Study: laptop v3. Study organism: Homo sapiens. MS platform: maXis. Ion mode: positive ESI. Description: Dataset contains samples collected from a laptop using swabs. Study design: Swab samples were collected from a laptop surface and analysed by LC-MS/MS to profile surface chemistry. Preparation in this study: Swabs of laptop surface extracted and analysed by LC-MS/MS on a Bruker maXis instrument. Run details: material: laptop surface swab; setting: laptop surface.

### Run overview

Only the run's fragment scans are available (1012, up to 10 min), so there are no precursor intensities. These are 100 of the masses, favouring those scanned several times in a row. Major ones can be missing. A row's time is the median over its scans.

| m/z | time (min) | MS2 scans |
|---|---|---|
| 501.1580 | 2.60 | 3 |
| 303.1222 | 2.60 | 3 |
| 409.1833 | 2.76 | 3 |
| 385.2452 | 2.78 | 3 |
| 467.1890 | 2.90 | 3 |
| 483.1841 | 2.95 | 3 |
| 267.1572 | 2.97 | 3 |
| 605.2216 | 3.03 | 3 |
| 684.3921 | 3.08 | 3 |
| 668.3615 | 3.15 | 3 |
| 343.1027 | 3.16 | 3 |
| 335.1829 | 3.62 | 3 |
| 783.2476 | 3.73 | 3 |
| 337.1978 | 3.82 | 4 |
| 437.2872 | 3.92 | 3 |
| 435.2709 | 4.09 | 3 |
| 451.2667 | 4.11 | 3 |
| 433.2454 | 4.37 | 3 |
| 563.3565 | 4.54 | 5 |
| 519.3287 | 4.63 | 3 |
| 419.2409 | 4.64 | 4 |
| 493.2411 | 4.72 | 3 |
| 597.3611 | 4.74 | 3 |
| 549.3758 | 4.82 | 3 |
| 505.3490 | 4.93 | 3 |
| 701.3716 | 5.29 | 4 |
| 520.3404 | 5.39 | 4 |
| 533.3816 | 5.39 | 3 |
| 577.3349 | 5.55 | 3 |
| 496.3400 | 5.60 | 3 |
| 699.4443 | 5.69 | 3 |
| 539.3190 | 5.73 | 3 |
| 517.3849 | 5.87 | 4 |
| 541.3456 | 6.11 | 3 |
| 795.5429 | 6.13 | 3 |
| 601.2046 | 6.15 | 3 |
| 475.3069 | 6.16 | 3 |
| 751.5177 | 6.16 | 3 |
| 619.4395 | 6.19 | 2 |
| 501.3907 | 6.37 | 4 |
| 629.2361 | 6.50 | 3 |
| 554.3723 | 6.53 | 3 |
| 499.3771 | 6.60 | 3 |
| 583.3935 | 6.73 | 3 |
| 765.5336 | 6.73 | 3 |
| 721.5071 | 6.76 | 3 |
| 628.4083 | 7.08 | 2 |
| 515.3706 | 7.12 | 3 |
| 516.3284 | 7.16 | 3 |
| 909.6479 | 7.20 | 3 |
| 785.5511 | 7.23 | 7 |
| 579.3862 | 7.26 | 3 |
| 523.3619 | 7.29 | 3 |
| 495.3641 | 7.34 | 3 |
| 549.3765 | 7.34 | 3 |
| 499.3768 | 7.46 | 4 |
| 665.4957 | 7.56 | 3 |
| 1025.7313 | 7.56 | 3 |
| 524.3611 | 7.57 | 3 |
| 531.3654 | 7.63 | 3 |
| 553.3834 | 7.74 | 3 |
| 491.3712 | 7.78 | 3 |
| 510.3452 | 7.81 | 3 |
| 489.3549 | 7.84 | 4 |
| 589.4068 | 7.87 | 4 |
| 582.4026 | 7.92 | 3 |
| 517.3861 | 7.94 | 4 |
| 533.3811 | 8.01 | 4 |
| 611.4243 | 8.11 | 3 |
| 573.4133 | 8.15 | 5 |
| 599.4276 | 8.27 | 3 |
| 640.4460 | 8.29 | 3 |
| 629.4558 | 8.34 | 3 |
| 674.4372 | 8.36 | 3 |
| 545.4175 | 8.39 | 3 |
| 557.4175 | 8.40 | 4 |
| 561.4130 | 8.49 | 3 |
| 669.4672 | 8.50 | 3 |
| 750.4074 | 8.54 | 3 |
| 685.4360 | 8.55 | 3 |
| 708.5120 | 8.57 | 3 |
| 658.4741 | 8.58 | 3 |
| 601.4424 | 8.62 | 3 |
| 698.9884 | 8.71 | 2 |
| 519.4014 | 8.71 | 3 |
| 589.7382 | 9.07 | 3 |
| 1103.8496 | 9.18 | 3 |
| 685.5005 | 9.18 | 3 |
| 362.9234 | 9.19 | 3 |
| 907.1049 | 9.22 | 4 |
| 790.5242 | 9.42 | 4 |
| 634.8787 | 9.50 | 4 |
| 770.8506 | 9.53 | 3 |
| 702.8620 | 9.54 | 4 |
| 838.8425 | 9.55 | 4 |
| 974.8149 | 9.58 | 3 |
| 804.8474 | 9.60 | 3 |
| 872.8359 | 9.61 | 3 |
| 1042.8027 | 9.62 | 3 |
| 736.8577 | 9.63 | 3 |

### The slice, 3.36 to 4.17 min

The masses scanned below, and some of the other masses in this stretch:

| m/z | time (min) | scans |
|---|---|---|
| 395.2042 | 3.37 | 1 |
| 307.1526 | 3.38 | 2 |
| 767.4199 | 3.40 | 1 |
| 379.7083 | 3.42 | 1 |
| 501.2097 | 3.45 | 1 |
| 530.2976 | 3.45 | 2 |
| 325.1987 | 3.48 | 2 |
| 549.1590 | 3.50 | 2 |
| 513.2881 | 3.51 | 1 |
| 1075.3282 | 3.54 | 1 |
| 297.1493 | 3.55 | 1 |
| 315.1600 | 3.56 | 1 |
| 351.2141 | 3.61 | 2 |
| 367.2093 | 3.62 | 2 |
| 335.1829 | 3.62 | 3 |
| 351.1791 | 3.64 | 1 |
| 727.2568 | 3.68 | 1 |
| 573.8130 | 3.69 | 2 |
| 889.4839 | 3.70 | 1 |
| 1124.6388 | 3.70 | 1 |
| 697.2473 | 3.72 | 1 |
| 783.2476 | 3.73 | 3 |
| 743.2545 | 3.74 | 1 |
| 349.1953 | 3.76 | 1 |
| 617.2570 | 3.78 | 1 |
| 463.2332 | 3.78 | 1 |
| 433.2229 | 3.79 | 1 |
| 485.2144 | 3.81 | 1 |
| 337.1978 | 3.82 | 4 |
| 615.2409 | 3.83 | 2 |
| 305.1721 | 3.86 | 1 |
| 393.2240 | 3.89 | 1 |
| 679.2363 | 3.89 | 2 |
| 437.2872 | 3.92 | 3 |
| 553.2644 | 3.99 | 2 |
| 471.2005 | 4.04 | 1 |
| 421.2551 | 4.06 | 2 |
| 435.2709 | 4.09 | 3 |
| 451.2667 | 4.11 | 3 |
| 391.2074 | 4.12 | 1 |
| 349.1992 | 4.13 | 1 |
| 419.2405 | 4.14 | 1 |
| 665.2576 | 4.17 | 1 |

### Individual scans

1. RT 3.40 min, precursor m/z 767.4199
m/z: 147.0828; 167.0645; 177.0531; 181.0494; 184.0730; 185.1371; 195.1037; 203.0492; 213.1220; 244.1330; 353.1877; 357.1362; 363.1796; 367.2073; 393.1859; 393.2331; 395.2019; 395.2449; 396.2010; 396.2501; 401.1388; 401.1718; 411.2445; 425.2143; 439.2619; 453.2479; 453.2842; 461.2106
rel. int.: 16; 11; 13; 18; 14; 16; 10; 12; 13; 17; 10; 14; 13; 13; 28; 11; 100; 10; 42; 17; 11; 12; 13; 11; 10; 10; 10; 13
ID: Ion C38H64NaO14+, likely [2M+Na]+ of C19H32O7; structure open. This ion alone may not settle the call. Estimated probability 0.74.
Peak assignments: 401.1388: C25H21O5+ | 395.2449: C22H35O6+ | 181.0494: C9H9O4+ | 177.0531: C8H10NaO3+

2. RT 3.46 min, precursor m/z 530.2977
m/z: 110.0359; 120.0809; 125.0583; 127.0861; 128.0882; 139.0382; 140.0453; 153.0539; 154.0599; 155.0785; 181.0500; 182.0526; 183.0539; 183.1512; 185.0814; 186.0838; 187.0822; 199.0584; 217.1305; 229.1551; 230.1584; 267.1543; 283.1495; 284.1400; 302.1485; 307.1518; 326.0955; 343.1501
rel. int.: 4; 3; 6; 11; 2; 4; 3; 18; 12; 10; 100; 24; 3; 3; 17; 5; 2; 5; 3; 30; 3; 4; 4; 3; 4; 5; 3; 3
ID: Ion C27H40N5O6+, likely [M+H]+ of C27H39N5O6; structure open. A better scan would help confirm this. Estimated probability 0.93.
Chance of each structure for C27H39N5O6 [M+H]+: CCC(C)C(NC(=O)C1CCCN1C(=O)C(Cc1ccccc1)NC(=O)C1CCCN1C(=O)CN)C(=O)O, p=44% | CC(C)CC(NC(=O)C1CCCN1C(=O)C(Cc1ccccc1)NC(=O)C1CCCN1C(=O)CN)C(=O)O, p=19% | none of these, p=37%
Peak assignments: 283.1495: C22H19+ | 229.1551: C11H21N2O3+ | 153.0539: C8H9O3+ | 127.0861: C6H11N2O+

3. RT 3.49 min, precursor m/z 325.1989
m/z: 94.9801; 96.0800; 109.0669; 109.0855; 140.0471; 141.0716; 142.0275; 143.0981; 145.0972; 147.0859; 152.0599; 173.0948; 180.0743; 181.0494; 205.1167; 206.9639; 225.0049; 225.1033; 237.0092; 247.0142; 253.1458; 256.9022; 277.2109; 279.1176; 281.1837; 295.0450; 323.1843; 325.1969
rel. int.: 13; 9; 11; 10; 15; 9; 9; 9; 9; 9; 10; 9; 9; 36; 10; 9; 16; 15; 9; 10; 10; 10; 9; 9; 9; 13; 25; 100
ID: Small ions: 96.0800 C6H10N+. No formula scored well. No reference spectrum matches.

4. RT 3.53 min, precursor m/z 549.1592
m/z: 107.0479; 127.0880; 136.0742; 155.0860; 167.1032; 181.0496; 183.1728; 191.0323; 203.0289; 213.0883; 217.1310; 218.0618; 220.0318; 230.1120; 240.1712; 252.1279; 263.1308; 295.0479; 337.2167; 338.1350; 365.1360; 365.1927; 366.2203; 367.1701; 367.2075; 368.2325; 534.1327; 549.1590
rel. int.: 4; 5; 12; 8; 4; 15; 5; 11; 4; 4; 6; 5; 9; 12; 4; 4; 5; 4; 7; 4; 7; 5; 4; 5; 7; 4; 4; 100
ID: Ion formula probably C24H30NaO13+. A better scan would help confirm this.

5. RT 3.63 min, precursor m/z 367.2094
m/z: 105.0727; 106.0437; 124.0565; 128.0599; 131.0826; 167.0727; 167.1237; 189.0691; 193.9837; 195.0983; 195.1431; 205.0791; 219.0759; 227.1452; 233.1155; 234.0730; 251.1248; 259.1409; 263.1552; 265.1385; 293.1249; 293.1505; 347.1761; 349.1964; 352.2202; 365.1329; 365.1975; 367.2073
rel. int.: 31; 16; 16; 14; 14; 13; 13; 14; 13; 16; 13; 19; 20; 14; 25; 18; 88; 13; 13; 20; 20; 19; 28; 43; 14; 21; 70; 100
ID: Ion formula probably C18H32NaO6+. Much of the strong signal is not assigned to this ion.

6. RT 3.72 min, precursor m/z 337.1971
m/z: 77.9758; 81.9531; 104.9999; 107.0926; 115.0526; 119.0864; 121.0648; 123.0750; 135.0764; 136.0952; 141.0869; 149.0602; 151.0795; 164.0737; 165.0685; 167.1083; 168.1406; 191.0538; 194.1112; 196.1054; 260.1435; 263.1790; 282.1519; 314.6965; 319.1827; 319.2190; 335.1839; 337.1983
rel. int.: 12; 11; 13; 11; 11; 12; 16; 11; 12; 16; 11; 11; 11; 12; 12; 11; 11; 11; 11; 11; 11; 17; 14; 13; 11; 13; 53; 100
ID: Small ions: 119.0864 C9H11+. No formula scored well. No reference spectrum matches.

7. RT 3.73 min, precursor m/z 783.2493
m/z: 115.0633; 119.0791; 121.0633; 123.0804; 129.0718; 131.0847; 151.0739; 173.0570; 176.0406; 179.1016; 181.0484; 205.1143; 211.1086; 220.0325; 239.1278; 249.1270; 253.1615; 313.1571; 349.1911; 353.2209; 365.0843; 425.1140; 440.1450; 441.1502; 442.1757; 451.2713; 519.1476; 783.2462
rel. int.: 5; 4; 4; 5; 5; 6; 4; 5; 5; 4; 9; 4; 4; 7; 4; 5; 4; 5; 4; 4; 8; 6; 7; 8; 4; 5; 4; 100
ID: Ion formula probably C37H44NaO17+. This ion alone may not settle the call. Estimated probability 0.69.
Peak assignments: 783.2462: precursor | 451.2713: C25H39O7+ | 441.1502: C22H26NaO8+ | 249.1270: C18H17O+ | 239.1278: C13H19O4+ | 211.1086: C13H16NaO+ | 181.0484: C9H9O4+ | 173.0570: C9H10NaO2+ | 151.0739: C7H12NaO2+ | 131.0847: C10H11+ | 123.0804: C8H11O+ | 121.0633: C6H10NaO+

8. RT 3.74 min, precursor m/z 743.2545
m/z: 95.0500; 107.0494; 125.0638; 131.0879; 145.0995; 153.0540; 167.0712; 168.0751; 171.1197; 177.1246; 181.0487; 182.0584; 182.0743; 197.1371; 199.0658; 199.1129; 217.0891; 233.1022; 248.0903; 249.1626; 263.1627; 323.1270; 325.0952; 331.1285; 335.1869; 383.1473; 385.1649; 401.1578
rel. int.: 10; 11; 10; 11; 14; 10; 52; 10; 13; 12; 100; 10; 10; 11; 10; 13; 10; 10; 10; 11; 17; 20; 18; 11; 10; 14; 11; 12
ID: Ion formula probably C37H43O16+. Estimated probability 0.55.
Peak assignments: 401.1578: C22H25O7+ | 385.1649: C22H25O6+ | 383.1473: C22H23O6+ | 335.1869: C19H27O5+ | 323.1270: C20H19O4+ | 263.1627: C16H23O3+ | 249.1626: C19H21+ | 233.1022: C10H17O6+ | 199.1129: C14H15O+ | 181.0487: C9H9O4+ | 167.0712: C9H11O3+ | 153.0540: C8H9O3+ | 107.0494: C7H7O+ | 95.0500: C6H7O+

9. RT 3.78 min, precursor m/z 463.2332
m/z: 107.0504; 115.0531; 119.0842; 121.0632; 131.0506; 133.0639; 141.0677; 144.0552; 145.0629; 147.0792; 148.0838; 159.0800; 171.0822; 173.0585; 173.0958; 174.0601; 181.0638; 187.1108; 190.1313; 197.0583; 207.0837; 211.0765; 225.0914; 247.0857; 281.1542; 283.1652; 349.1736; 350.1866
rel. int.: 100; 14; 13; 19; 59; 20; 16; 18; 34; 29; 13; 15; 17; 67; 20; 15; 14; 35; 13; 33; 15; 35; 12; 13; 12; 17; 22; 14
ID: Composition C25H35O8+; not identified further. A better scan would help confirm this.

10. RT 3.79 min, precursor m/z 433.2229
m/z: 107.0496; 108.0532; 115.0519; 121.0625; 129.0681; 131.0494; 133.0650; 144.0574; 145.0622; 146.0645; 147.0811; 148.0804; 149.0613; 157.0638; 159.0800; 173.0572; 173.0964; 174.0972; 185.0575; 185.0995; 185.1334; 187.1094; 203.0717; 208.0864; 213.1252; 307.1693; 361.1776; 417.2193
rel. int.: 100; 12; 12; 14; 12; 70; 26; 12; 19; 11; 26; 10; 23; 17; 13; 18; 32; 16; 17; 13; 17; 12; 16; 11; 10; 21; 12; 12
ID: Ion C24H33O7+, likely [M+H]+ of C24H32O7; structure open. Estimated probability 0.80.
Peak assignments: 361.1776: C24H25O3+ | 307.1693: C21H23O2+ | 185.1334: C14H17+ | 173.0964: C12H13O+ | 159.0800: C11H11O+ | 157.0638: C11H9O+ | 147.0811: C10H11O+ | 144.0574: C10H8O+• | 133.0650: C9H9O+ | 131.0494: C9H7O+ | 107.0496: C7H7O+

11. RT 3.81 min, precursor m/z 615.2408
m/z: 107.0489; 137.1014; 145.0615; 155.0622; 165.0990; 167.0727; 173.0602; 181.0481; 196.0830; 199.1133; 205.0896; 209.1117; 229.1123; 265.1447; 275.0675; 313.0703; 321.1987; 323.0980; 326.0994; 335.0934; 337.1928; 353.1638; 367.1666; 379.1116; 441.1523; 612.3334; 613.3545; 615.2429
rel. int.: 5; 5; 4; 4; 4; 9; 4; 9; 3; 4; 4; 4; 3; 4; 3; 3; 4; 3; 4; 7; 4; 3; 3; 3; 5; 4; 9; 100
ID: Ion formula probably C30H40NaO12+. A better scan would help confirm this.

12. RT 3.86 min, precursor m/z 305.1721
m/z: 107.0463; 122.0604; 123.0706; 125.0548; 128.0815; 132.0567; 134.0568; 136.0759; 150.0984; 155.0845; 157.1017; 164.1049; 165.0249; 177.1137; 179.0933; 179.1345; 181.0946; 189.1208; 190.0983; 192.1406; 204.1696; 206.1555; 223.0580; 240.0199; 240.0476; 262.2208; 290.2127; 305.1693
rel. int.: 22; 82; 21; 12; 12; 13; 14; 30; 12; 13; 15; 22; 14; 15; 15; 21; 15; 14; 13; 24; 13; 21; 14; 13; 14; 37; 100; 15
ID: Small ions: 128.0815 C5H10N3O+. No formula scored well. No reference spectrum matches.

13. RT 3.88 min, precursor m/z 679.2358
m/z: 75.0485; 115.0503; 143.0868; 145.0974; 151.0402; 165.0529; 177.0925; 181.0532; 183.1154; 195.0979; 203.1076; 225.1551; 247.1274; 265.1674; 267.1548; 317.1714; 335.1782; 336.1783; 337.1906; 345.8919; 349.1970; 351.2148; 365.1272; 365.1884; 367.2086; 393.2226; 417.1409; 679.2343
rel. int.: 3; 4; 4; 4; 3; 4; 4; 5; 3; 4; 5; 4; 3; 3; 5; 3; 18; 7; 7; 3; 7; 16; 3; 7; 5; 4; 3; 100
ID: Ion formula probably C34H40NaO13+. This ion alone may not settle the call. Estimated probability 0.77.
Peak assignments: 679.2343: precursor | 417.1409: C18H25O11+ | 367.2086: C18H32NaO6+ | 365.1272: C11H25O13+ | 317.1714: C17H26NaO4+ | 203.1076: C13H15O2+ | 195.0979: C9H16NaO3+ | 165.0529: C7H10NaO3+

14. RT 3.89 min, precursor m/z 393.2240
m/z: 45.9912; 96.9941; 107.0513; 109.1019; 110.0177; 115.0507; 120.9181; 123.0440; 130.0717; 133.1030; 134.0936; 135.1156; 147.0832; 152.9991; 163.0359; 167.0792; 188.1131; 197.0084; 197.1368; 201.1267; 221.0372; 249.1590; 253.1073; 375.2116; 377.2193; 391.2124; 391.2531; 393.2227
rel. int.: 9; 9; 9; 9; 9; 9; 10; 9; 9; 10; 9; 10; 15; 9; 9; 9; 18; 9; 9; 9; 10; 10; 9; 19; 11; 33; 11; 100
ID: Ion formula probably C20H34NaO6+.

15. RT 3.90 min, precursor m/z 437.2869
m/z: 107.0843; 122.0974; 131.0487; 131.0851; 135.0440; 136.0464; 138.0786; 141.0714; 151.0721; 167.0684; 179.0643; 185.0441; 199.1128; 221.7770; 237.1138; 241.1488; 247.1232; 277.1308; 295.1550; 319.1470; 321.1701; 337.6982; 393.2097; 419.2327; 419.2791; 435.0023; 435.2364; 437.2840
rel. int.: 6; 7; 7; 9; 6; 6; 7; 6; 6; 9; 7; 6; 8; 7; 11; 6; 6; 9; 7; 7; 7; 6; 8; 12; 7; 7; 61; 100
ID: Small ions: 131.0851 C10H11+, 122.0974 C8H12N+. No formula scored well. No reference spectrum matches.

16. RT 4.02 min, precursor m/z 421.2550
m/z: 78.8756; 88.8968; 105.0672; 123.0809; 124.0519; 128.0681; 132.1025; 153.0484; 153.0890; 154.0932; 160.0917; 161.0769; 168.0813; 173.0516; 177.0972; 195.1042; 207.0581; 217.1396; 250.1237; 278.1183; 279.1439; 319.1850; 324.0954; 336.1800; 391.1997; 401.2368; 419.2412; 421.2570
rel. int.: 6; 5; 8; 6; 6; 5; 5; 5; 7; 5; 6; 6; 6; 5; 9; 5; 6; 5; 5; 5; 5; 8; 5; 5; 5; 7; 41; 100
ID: Small ions: 132.1025 C6H14NO2+, 123.0809 C8H11O+. No formula scored well. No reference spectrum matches.

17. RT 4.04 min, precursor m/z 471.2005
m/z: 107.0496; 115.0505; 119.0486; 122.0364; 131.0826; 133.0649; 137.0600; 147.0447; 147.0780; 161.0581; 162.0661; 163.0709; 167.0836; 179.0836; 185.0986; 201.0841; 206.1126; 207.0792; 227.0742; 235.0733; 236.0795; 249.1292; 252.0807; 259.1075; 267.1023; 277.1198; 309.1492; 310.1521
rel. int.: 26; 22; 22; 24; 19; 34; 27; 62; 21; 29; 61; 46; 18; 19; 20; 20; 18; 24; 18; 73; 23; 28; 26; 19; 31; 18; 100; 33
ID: Ion formula probably C26H31O8+.

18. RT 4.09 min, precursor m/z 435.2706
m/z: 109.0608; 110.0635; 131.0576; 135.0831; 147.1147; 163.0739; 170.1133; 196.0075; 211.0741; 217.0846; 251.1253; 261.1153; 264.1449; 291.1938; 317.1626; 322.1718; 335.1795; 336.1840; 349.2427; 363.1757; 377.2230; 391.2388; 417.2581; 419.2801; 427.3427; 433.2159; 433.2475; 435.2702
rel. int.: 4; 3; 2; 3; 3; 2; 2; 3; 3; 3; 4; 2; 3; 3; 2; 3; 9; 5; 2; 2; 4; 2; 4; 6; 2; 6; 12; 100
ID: Losses from the precursor: H2O to 417.2581. No formula scored well. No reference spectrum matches.

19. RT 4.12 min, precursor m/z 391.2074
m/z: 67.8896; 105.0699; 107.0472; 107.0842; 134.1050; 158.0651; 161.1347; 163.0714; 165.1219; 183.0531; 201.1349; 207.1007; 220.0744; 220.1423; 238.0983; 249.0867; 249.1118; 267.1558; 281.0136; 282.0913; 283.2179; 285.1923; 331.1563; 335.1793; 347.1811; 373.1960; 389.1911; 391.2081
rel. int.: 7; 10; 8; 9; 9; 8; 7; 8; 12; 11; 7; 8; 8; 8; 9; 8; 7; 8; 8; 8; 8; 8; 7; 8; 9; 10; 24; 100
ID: Ion formula probably C20H32NaO6+. A better scan would help confirm this.

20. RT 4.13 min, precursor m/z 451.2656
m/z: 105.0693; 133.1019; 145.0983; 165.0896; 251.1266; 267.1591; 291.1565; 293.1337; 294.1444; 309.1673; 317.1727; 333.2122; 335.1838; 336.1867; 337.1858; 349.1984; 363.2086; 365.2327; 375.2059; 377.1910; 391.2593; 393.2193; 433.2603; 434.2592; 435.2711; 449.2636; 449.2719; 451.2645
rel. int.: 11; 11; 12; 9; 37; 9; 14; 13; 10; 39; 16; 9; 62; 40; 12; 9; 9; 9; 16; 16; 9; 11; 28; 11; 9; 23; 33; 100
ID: Small ions: 133.1019 C10H13+, 105.0693 C8H9+. No formula scored well. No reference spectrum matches.

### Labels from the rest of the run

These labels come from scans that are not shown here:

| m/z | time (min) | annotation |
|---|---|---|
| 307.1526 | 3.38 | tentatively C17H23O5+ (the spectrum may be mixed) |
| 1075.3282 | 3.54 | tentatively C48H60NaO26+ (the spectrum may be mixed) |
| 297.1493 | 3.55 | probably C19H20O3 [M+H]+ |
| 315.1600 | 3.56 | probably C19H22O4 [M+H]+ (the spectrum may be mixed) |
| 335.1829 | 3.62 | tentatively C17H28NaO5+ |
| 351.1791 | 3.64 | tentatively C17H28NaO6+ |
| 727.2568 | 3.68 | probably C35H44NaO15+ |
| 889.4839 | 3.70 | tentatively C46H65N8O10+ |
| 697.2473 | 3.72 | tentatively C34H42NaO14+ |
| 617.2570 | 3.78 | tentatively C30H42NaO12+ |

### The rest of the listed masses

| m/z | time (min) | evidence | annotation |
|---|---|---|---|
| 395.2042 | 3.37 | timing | probably [M+Na]+ of the molecule that gives 767.4199 (C19H32O7) |
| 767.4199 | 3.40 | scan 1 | probably C19H32O7 [2M+Na]+ |
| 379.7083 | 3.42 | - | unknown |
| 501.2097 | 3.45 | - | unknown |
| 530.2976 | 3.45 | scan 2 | probably C27H39N5O6 [M+H]+ |
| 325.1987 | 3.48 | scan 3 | unknown |
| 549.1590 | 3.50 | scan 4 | tentatively C24H30NaO13+ |
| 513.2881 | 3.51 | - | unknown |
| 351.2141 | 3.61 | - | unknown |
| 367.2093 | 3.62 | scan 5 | tentatively C18H32NaO6+ (the spectrum may be mixed) |
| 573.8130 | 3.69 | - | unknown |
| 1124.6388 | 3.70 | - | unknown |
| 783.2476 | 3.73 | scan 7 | tentatively C37H44NaO17+ |
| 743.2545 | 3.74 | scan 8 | tentatively C37H43O16+ |
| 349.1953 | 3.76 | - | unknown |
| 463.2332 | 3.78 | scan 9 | probably C25H35O8+ |
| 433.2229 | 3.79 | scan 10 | probably C24H32O7 [M+H]+ |
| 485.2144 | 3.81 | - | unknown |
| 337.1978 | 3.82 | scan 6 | unknown |
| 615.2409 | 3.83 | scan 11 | tentatively C30H40NaO12+ |
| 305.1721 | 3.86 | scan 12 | unknown |
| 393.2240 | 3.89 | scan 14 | tentatively C20H34NaO6+ |
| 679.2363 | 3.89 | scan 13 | tentatively C34H40NaO13+ |
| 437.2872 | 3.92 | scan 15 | unknown |
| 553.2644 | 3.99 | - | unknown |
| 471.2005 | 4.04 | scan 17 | tentatively C26H31O8+ |
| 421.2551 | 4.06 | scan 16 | unknown |
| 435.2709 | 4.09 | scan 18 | unknown |
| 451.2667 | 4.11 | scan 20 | unknown |
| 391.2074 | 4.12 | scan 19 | tentatively C20H32NaO6+ |
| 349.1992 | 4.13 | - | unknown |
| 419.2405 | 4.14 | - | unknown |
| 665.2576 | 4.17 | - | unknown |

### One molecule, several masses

- At 3.40 min, 2 masses probably come from one molecule, C19H32O7: 767.4199 [2M+Na]+ and 395.2042 [M+Na]+.